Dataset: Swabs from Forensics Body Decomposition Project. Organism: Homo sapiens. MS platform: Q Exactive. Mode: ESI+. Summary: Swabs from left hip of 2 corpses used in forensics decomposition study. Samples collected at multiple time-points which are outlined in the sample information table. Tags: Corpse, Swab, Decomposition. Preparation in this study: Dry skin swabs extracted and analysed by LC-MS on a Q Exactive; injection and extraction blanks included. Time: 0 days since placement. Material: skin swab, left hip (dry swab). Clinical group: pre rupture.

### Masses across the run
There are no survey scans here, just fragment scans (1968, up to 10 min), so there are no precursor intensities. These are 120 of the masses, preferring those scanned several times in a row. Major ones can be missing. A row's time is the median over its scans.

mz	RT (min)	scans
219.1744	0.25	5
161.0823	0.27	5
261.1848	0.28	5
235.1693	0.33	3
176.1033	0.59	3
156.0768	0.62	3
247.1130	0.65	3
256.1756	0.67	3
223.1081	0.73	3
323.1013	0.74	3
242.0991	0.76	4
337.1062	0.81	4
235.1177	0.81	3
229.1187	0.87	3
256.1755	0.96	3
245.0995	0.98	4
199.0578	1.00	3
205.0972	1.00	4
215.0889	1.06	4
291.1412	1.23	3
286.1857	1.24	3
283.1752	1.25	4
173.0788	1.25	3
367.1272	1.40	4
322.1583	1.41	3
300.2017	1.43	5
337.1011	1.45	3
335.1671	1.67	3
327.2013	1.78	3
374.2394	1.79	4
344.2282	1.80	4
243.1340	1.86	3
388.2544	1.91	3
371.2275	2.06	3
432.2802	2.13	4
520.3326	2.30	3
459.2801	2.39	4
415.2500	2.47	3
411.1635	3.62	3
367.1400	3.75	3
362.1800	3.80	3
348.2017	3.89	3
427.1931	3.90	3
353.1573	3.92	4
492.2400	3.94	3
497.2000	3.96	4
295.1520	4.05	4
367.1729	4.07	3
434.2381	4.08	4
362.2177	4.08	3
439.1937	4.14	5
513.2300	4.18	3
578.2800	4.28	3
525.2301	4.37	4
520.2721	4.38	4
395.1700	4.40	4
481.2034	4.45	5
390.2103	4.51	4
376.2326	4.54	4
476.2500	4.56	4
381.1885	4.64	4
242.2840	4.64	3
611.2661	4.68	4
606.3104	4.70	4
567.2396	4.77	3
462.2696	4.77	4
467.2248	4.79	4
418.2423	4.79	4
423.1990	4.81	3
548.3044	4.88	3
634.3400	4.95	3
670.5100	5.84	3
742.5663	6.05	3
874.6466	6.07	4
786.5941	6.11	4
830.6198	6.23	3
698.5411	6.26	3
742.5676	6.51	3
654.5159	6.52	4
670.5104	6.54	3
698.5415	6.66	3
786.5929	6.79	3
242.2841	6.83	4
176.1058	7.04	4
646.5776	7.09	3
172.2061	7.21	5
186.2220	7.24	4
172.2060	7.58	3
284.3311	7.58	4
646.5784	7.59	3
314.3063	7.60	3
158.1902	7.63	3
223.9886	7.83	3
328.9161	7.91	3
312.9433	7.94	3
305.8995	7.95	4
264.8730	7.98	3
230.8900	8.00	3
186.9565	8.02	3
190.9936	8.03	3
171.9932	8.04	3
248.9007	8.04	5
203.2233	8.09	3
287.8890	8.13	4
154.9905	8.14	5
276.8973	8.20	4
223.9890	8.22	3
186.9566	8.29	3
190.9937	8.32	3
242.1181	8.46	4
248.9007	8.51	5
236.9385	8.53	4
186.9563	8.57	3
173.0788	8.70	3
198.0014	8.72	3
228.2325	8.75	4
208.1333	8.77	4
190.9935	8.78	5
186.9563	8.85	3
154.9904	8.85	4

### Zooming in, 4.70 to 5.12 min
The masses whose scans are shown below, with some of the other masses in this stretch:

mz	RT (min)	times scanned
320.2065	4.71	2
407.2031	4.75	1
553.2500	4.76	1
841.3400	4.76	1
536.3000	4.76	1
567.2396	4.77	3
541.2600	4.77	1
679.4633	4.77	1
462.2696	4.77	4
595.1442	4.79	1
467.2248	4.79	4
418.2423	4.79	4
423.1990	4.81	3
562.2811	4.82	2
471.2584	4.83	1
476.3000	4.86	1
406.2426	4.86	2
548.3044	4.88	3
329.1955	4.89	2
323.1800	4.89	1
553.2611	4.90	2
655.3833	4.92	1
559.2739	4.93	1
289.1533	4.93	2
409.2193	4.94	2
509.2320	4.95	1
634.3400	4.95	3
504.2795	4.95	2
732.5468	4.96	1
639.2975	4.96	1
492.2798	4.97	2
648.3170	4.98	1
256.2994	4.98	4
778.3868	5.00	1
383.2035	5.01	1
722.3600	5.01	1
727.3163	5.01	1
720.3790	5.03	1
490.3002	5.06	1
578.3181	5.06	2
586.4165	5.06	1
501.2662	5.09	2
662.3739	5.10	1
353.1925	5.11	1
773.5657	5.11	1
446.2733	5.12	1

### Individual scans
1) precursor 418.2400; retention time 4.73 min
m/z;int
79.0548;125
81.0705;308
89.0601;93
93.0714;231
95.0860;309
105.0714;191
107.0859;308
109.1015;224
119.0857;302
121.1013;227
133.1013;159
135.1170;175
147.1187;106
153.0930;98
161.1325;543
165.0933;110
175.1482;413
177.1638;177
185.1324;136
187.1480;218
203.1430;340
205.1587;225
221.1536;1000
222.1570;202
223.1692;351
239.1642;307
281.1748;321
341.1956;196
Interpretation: Low-mass fragments fit 161.1325 C12H17+, 135.1170 C10H15+, 121.1013 C9H13+, 119.0857 C9H11+, 109.1015 C8H13+, 107.0859 C8H11+, 95.0860 C7H11+, 89.0601 C4H9O2+, 81.0705 C6H9+, 79.0548 C6H7+. Formula: undetermined. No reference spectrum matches.

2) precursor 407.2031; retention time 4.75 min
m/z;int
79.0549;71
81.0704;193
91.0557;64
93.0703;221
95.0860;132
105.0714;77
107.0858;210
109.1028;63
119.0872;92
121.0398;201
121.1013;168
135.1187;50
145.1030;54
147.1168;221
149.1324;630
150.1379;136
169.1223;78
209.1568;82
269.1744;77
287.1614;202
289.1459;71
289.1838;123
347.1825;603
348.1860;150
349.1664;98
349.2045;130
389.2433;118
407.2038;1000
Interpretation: Likely formula C20H32O7 ([M+Na]+, ion C20H32NaO7+). This ion alone may not settle the call. Confidence 0.86.
Peak formulas, by exact mass:
  79.0549 C6H7+
  81.0704 C6H9+
  93.0703 C7H9+
  95.0860 C7H11+
  107.0858 C8H11+
  121.1013 C9H13+
  147.1168 C11H15+
  149.1324 C11H17+
  169.1223 C10H17O2+
  287.1614 C16H24NaO3+
  289.1459 C17H21O4+
  347.1825 C18H28NaO5+
  407.2038 C20H32NaO7+ precursor

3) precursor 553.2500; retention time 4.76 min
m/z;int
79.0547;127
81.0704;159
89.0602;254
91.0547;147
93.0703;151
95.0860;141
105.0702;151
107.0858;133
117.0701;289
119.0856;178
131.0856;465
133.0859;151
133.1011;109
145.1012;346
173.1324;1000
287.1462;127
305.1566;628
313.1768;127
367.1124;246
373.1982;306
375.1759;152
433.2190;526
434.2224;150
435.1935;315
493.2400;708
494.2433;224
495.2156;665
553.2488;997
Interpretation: Low-mass fragments fit 173.1324 C13H17+, 145.1012 C11H13+, 131.0856 C10H11+, 119.0856 C9H11+, 117.0701 C9H9+, 107.0858 C8H11+, 105.0702 C8H9+, 95.0860 C7H11+, 93.0703 C7H9+, 91.0547 C7H7+, 89.0602 C4H9O2+, 81.0704 C6H9+, 79.0547 C6H7+. Possible markers: 89.0602 (polyethylene glycol unit). Formula: undetermined. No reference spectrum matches.

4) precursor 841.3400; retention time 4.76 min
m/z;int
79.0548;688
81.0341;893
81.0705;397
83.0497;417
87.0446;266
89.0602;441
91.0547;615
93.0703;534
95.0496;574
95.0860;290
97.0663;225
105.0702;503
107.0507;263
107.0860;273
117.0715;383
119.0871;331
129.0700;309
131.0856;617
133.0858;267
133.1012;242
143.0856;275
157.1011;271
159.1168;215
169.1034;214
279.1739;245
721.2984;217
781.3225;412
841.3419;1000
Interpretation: Losses from the precursor: C2H4O2 to 781.3225. Low-mass fragments fit 159.1168 C12H15+, 157.1011 C12H13+, 143.0856 C11H11+, 131.0856 C10H11+, 129.0700 C10H9+, 107.0860 C8H11+, 105.0702 C8H9+, 95.0860 C7H11+, 93.0703 C7H9+, 91.0547 C7H7+, 89.0602 C4H9O2+, 87.0446 C4H7O2+, 83.0497 C5H7O+, 81.0705 C6H9+, 81.0341 C5H5O+, 79.0548 C6H7+. Possible markers: 91.0547 (benzyl or tropylium), 89.0602 (polyethylene glycol unit). Formula: undetermined. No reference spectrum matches.

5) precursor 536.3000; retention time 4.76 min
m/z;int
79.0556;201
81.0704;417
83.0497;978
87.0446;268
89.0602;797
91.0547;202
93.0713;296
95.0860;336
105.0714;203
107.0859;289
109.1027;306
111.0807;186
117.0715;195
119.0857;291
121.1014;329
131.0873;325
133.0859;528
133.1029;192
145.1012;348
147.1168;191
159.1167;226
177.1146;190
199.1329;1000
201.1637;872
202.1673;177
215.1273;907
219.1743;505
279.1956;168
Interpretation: Low-mass fragments fit 159.1167 C12H15+, 147.1168 C11H15+, 145.1012 C11H13+, 121.1014 C9H13+, 119.0857 C9H11+, 107.0859 C8H11+, 95.0860 C7H11+, 91.0547 C7H7+, 89.0602 C4H9O2+, 87.0446 C4H7O2+, 83.0497 C5H7O+, 81.0704 C6H9+. Possible markers: 91.0547 (benzyl or tropylium), 89.0602 (polyethylene glycol unit). Ranked ion formulas (unconfirmed): C25H47NO9P+, score 0.38. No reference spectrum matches.

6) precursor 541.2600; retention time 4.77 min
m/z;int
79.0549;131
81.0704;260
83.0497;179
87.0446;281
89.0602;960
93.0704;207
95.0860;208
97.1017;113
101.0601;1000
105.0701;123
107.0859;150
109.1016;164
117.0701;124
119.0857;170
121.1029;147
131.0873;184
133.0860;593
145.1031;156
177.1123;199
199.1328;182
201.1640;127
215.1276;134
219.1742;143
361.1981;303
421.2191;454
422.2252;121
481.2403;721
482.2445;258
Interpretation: Losses from the precursor: C2H4O2 to 481.2403, C6H12O6 to 361.1981. Low-mass fragments fit 119.0857 C9H11+, 117.0701 C9H9+, 109.1016 C8H13+, 107.0859 C8H11+, 105.0701 C8H9+, 97.1017 C7H13+, 95.0860 C7H11+, 93.0704 C7H9+, 89.0602 C4H9O2+, 87.0446 C4H7O2+, 83.0497 C5H7O+, 81.0704 C6H9+, 79.0549 C6H7+. Possible markers: 89.0602 (polyethylene glycol unit). Formula: undetermined. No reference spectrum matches.

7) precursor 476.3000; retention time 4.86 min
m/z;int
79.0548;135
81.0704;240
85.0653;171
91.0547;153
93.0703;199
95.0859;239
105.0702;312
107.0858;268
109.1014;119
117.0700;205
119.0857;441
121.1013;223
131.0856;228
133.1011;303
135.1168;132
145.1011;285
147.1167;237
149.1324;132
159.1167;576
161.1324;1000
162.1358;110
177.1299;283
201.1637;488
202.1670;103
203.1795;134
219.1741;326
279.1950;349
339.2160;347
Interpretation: Ion formula probably C27H42NO6+. Confidence 0.73.
Peak formulas, by exact mass:
  79.0548 C6H7+
  81.0704 C6H9+
  85.0653 C5H9O+
  91.0547 C7H7+
  93.0703 C7H9+
  95.0859 C7H11+
  105.0702 C8H9+
  107.0858 C8H11+
  109.1014 C8H13+
  117.0700 C9H9+
  119.0857 C9H11+
  121.1013 C9H13+
  131.0856 C10H11+
  135.1168 C10H15+
  145.1011 C11H13+
  147.1167 C11H15+
  149.1324 C11H17+
  159.1167 C12H15+
  161.1324 C12H17+
  201.1637 C15H21+
  203.1795 C15H23+
  219.1741 C15H23O+
  279.1950 C17H27O3+
  339.2160 C19H31O5+

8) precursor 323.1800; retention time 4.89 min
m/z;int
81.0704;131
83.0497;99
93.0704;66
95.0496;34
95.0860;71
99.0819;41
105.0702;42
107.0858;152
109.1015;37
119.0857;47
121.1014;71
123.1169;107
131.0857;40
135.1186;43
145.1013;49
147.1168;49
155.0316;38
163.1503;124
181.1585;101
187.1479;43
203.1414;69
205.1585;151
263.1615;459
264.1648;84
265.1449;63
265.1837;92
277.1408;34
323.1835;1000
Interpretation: Likely formula C16H28O5 ([M+Na]+, ion C16H28NaO5+). Confidence 0.71.
Peak formulas, by exact mass:
  81.0704 C6H9+
  83.0497 C5H7O+
  93.0704 C7H9+
  95.0496 C6H7O+
  95.0860 C7H11+
  105.0702 C8H9+
  107.0858 C8H11+
  109.1015 C8H13+
  119.0857 C9H11+
  121.1014 C9H13+
  123.1169 C9H15+
  131.0857 C10H11+
  145.1013 C11H13+
  147.1168 C11H15+
  155.0316 C5H8NaO4+
  181.1585 C12H21O+
  187.1479 C14H19+
  203.1414 C12H20NaO+
  205.1585 C14H21O+
  263.1615 C14H24NaO3+
  277.1408 C14H22NaO4+
  323.1835 C16H28NaO5+ precursor

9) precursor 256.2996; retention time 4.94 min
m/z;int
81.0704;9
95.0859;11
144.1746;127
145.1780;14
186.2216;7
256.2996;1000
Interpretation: Ion formula C17H38N+; adduct and structure open. Confidence 1.00. Class: Organonitrogen compounds.
Peak formulas, by exact mass:
  144.1746 C9H22N+
  186.2216 C12H28N+
  256.2996 C17H38N+ precursor

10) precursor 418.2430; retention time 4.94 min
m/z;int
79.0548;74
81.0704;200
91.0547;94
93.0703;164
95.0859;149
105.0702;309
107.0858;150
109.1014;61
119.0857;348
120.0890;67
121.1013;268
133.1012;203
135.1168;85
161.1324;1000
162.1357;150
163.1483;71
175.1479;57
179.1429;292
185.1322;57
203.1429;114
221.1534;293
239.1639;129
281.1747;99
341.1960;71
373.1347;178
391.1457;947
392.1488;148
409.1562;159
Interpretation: Likely formula C20H32O8 ([M+NH4]+, ion C20H36NO8+). Confidence 0.93.
Peak formulas, by exact mass:
  79.0548 C6H7+
  81.0704 C6H9+
  91.0547 C7H7+
  93.0703 C7H9+
  95.0859 C7H11+
  105.0702 C8H9+
  107.0858 C8H11+
  109.1014 C8H13+
  119.0857 C9H11+
  121.1013 C9H13+
  135.1168 C10H15+
  161.1324 C12H17+
  163.1483 C12H19+
  175.1479 C13H19+
  179.1429 C12H19O+
  185.1322 C14H17+
  203.1429 C14H19O+
  221.1534 C14H21O2+
  239.1639 C14H23O3+
  281.1747 C16H25O4+
  341.1960 C18H29O6+

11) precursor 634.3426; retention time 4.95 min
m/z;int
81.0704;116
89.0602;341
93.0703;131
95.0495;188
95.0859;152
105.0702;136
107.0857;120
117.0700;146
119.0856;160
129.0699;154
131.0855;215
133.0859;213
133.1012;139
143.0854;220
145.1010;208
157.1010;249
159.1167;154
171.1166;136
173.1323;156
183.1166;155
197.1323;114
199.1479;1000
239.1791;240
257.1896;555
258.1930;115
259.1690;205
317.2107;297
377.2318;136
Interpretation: Likely formula C30H48O13 ([M+NH4]+, ion C30H52NO13+). Confidence 0.97.
Peak formulas, by exact mass:
  81.0704 C6H9+
  89.0602 C4H9O2+
  93.0703 C7H9+
  95.0495 C6H7O+
  95.0859 C7H11+
  105.0702 C8H9+
  107.0857 C8H11+
  117.0700 C9H9+
  119.0856 C9H11+
  129.0699 C10H9+
  131.0855 C10H11+
  143.0854 C11H11+
  145.1010 C11H13+
  157.1010 C12H13+
  159.1167 C12H15+
  171.1166 C13H15+
  173.1323 C13H17+
  183.1166 C14H15+
  197.1323 C15H17+
  199.1479 C15H19+
  239.1791 C18H23+
  257.1896 C18H25O+
  259.1690 C17H23O2+
  317.2107 C20H29O3+
  377.2318 C22H33O5+

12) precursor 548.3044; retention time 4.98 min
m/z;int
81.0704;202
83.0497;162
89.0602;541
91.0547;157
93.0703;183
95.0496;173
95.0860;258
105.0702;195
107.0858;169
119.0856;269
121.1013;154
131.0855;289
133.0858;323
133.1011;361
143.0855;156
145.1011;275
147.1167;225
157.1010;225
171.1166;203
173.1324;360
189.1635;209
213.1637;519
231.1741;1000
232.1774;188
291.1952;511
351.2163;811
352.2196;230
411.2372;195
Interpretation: Likely formula C26H42O11 ([M+NH4]+, ion C26H46NO11+). Confidence 0.95.
Peak formulas, by exact mass:
  81.0704 C6H9+
  83.0497 C5H7O+
  89.0602 C4H9O2+
  91.0547 C7H7+
  93.0703 C7H9+
  95.0496 C6H7O+
  95.0860 C7H11+
  105.0702 C8H9+
  107.0858 C8H11+
  119.0856 C9H11+
  121.1013 C9H13+
  131.0855 C10H11+
  143.0855 C11H11+
  145.1011 C11H13+
  147.1167 C11H15+
  157.1010 C12H13+
  171.1166 C13H15+
  173.1324 C13H17+
  189.1635 C14H21+
  213.1637 C16H21+
  231.1741 C16H23O+
  291.1952 C18H27O3+
  351.2163 C20H31O5+
  411.2372 C22H35O7+

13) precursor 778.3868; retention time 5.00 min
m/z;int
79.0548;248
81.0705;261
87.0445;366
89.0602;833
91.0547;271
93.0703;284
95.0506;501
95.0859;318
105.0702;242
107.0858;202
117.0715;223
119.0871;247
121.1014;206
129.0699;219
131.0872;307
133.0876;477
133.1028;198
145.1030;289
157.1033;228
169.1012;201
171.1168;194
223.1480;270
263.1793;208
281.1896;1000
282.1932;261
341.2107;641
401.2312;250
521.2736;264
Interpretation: Ion formula probably C36H60NO17+. Confidence 0.61.
Peak formulas, by exact mass:
  79.0548 C6H7+
  81.0705 C6H9+
  87.0445 C4H7O2+
  89.0602 C4H9O2+
  91.0547 C7H7+
  93.0703 C7H9+
  95.0859 C7H11+
  105.0702 C8H9+
  107.0858 C8H11+
  121.1014 C9H13+
  129.0699 C10H9+
  169.1012 C13H13+
  171.1168 C13H15+
  223.1480 C17H19+
  263.1793 C20H23+
  281.1896 C20H25O+
  341.2107 C22H29O3+
  401.2312 C24H33O5+
  521.2736 C28H41O9+

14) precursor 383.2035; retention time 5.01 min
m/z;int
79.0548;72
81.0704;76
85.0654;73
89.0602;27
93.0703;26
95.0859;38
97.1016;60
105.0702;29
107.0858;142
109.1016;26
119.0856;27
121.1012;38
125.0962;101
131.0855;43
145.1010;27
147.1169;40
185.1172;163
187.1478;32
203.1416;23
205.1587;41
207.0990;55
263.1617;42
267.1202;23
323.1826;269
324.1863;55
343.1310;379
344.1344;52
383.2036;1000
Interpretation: Ion formula probably C18H32NaO7+. This ion alone may not settle the call. Confidence 0.56.
Peak formulas, by exact mass:
  79.0548 C6H7+
  81.0704 C6H9+
  85.0654 C5H9O+
  89.0602 C4H9O2+
  93.0703 C7H9+
  95.0859 C7H11+
  97.1016 C7H13+
  105.0702 C8H9+
  107.0858 C8H11+
  109.1016 C8H13+
  119.0856 C9H11+
  121.1012 C9H13+
  125.0962 C8H13O+
  131.0855 C10H11+
  145.1010 C11H13+
  147.1169 C11H15+
  185.1172 C10H17O3+
  187.1478 C14H19+
  203.1416 C12H20NaO+
  205.1587 C14H21O+
  207.0990 C10H16NaO3+
  263.1617 C14H24NaO3+
  267.1202 C12H20NaO5+
  323.1826 C16H28NaO5+
  383.2036 C18H32NaO7+ precursor

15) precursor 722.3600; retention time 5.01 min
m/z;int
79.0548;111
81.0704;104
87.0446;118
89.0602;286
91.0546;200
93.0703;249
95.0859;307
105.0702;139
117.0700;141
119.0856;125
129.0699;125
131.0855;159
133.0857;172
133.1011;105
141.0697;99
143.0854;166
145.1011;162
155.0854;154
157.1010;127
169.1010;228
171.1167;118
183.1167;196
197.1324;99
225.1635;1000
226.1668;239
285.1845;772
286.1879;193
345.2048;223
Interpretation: Low-mass fragments fit 171.1167 C13H15+, 169.1010 C13H13+, 157.1010 C12H13+, 155.0854 C12H11+, 145.1011 C11H13+, 143.0854 C11H11+, 141.0697 C11H9+, 131.0855 C10H11+, 129.0699 C10H9+, 119.0856 C9H11+, 117.0700 C9H9+, 105.0702 C8H9+, 95.0859 C7H11+, 93.0703 C7H9+, 91.0546 C7H7+, 89.0602 C4H9O2+, 87.0446 C4H7O2+, 81.0704 C6H9+, 79.0548 C6H7+. Possible markers: 91.0546 (benzyl or tropylium), 89.0602 (polyethylene glycol unit). Formula: undetermined. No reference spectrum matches.

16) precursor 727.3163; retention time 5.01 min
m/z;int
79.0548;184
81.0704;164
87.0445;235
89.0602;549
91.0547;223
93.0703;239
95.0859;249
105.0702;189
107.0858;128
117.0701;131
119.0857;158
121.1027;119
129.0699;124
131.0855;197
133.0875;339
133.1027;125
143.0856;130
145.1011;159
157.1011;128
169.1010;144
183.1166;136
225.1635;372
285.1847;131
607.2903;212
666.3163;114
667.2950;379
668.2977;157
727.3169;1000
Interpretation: Losses from the precursor: C2H4O2 to 667.2950. Low-mass fragments fit 169.1010 C13H13+, 157.1011 C12H13+, 145.1011 C11H13+, 143.0856 C11H11+, 131.0855 C10H11+, 129.0699 C10H9+, 119.0857 C9H11+, 117.0701 C9H9+, 107.0858 C8H11+, 105.0702 C8H9+, 95.0859 C7H11+, 93.0703 C7H9+, 91.0547 C7H7+, 89.0602 C4H9O2+, 87.0445 C4H7O2+, 81.0704 C6H9+, 79.0548 C6H7+. Possible markers: 91.0547 (benzyl or tropylium), 89.0602 (polyethylene glycol unit). Ranked ion formulas (unconfirmed): C30H51N2O18+, score 0.08. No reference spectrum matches.

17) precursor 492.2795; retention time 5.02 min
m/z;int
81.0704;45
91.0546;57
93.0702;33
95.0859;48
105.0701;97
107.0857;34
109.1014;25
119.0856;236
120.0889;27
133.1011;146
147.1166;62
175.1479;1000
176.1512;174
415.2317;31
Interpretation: Likely formula C23H38O10 ([M+NH4]+, ion C23H42NO10+). Confidence 0.95. Class: Carboxylic acids and derivatives.
Peak formulas, by exact mass:
  81.0704 C6H9+
  91.0546 C7H7+
  95.0859 C7H11+
  105.0701 C8H9+
  119.0856 C9H11+
  147.1166 C11H15+
  175.1479 C13H19+

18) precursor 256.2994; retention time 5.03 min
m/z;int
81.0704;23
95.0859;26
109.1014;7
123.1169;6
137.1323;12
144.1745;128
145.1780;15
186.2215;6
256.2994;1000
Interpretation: Ion formula C17H38N+; adduct and structure open. Confidence 1.00. Class: Organonitrogen compounds.
Peak formulas, by exact mass:
  144.1745 C9H22N+
  186.2215 C12H28N+
  256.2994 C17H38N+ precursor

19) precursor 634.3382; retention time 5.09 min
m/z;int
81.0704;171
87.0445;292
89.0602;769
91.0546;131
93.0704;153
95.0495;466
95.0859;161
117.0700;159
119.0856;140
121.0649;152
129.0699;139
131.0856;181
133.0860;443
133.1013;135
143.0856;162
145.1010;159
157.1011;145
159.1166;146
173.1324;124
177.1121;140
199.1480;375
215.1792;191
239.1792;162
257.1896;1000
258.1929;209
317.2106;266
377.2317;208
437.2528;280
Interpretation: Likely formula C30H48O13 ([M+NH4]+, ion C30H52NO13+). Confidence 0.94.
Peak formulas, by exact mass:
  81.0704 C6H9+
  87.0445 C4H7O2+
  89.0602 C4H9O2+
  91.0546 C7H7+
  93.0704 C7H9+
  95.0495 C6H7O+
  95.0859 C7H11+
  117.0700 C9H9+
  119.0856 C9H11+
  121.0649 C8H9O+
  129.0699 C10H9+
  131.0856 C10H11+
  143.0856 C11H11+
  145.1010 C11H13+
  157.1011 C12H13+
  159.1166 C12H15+
  173.1324 C13H17+
  199.1480 C15H19+
  215.1792 C16H23+
  239.1792 C18H23+
  257.1896 C18H25O+
  317.2106 C20H29O3+
  377.2317 C22H33O5+
  437.2528 C24H37O7+

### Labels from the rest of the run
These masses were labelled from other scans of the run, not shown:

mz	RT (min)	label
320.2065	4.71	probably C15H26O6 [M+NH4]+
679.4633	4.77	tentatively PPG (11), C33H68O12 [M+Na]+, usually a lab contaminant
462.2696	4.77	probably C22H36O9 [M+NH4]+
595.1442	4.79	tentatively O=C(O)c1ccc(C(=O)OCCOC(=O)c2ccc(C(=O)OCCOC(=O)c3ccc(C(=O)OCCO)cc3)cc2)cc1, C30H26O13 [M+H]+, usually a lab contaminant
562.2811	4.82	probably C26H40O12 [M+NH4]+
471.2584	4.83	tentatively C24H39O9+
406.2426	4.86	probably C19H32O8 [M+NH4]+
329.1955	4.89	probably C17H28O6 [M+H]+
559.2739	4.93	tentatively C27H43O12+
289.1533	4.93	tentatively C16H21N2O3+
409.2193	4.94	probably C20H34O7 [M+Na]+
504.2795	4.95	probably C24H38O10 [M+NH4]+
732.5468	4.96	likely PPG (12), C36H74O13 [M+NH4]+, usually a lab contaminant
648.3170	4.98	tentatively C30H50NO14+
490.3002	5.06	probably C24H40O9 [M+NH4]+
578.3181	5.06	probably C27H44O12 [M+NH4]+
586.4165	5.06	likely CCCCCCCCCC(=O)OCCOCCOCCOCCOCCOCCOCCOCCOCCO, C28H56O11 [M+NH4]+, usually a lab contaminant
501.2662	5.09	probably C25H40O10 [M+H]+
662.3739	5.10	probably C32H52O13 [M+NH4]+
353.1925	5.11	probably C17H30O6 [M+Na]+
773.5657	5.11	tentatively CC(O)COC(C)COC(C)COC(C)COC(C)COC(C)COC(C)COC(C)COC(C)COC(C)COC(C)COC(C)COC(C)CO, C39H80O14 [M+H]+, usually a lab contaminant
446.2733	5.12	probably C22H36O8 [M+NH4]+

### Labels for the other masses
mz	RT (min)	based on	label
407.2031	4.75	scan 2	probably C20H32O7 [M+Na]+
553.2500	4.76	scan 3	not assigned
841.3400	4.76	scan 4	not assigned
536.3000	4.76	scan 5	not assigned
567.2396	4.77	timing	probably [M+Na]+ of the molecule that gives 562.2811 (C26H40O12)
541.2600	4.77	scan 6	not assigned
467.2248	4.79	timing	probably [M+Na]+ of the molecule that gives 462.2696 (C22H36O9)
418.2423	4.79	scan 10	probably C20H32O8 [M+NH4]+
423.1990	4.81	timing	probably [M+Na]+ of the molecule that gives 418.2423 (C20H32O8)
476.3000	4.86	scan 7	tentatively C27H42NO6+
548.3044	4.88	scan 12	probably C26H42O11 [M+NH4]+
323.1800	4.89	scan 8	probably C16H28O5 [M+Na]+
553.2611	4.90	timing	probably [M+Na]+ of the molecule that gives 548.3044 (C26H42O11)
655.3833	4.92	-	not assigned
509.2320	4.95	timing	probably [M+Na]+ of the molecule that gives 504.2795 (C24H38O10)
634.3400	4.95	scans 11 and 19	probably C30H48O13 [M+NH4]+
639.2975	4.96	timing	probably [M+Na]+ of the molecule that gives 634.3400 (C30H48O13)
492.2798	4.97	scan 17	probably C23H38O10 [M+NH4]+
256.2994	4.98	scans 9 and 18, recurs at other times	C17H38N+ (perhaps background, or a peak's tail)
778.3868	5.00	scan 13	tentatively C36H60NO17+
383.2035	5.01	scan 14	tentatively C18H32NaO7+
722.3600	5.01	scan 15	not assigned
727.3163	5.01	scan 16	not assigned
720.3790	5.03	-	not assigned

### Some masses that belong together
- At 4.77 min, 2 masses probably come from one molecule, C22H36O9: 462.2696 [M+NH4]+ and 467.2248 [M+Na]+.
- At 4.79 min, 2 masses probably come from one molecule, C20H32O8: 418.2423 [M+NH4]+ and 423.1990 [M+Na]+.
- At 4.82 min, 2 masses probably come from one molecule, C26H40O12: 562.2811 [M+NH4]+ and 567.2396 [M+Na]+.
- At 4.88 min, 2 masses probably come from one molecule, C26H42O11: 548.3044 [M+NH4]+ and 553.2611 [M+Na]+.
- At 4.95 min, 2 masses probably come from one molecule, C30H48O13: 634.3400 [M+NH4]+ and 639.2975 [M+Na]+.
- At 4.95 min, 2 masses probably come from one molecule, C24H38O10: 504.2795 [M+NH4]+ and 509.2320 [M+Na]+.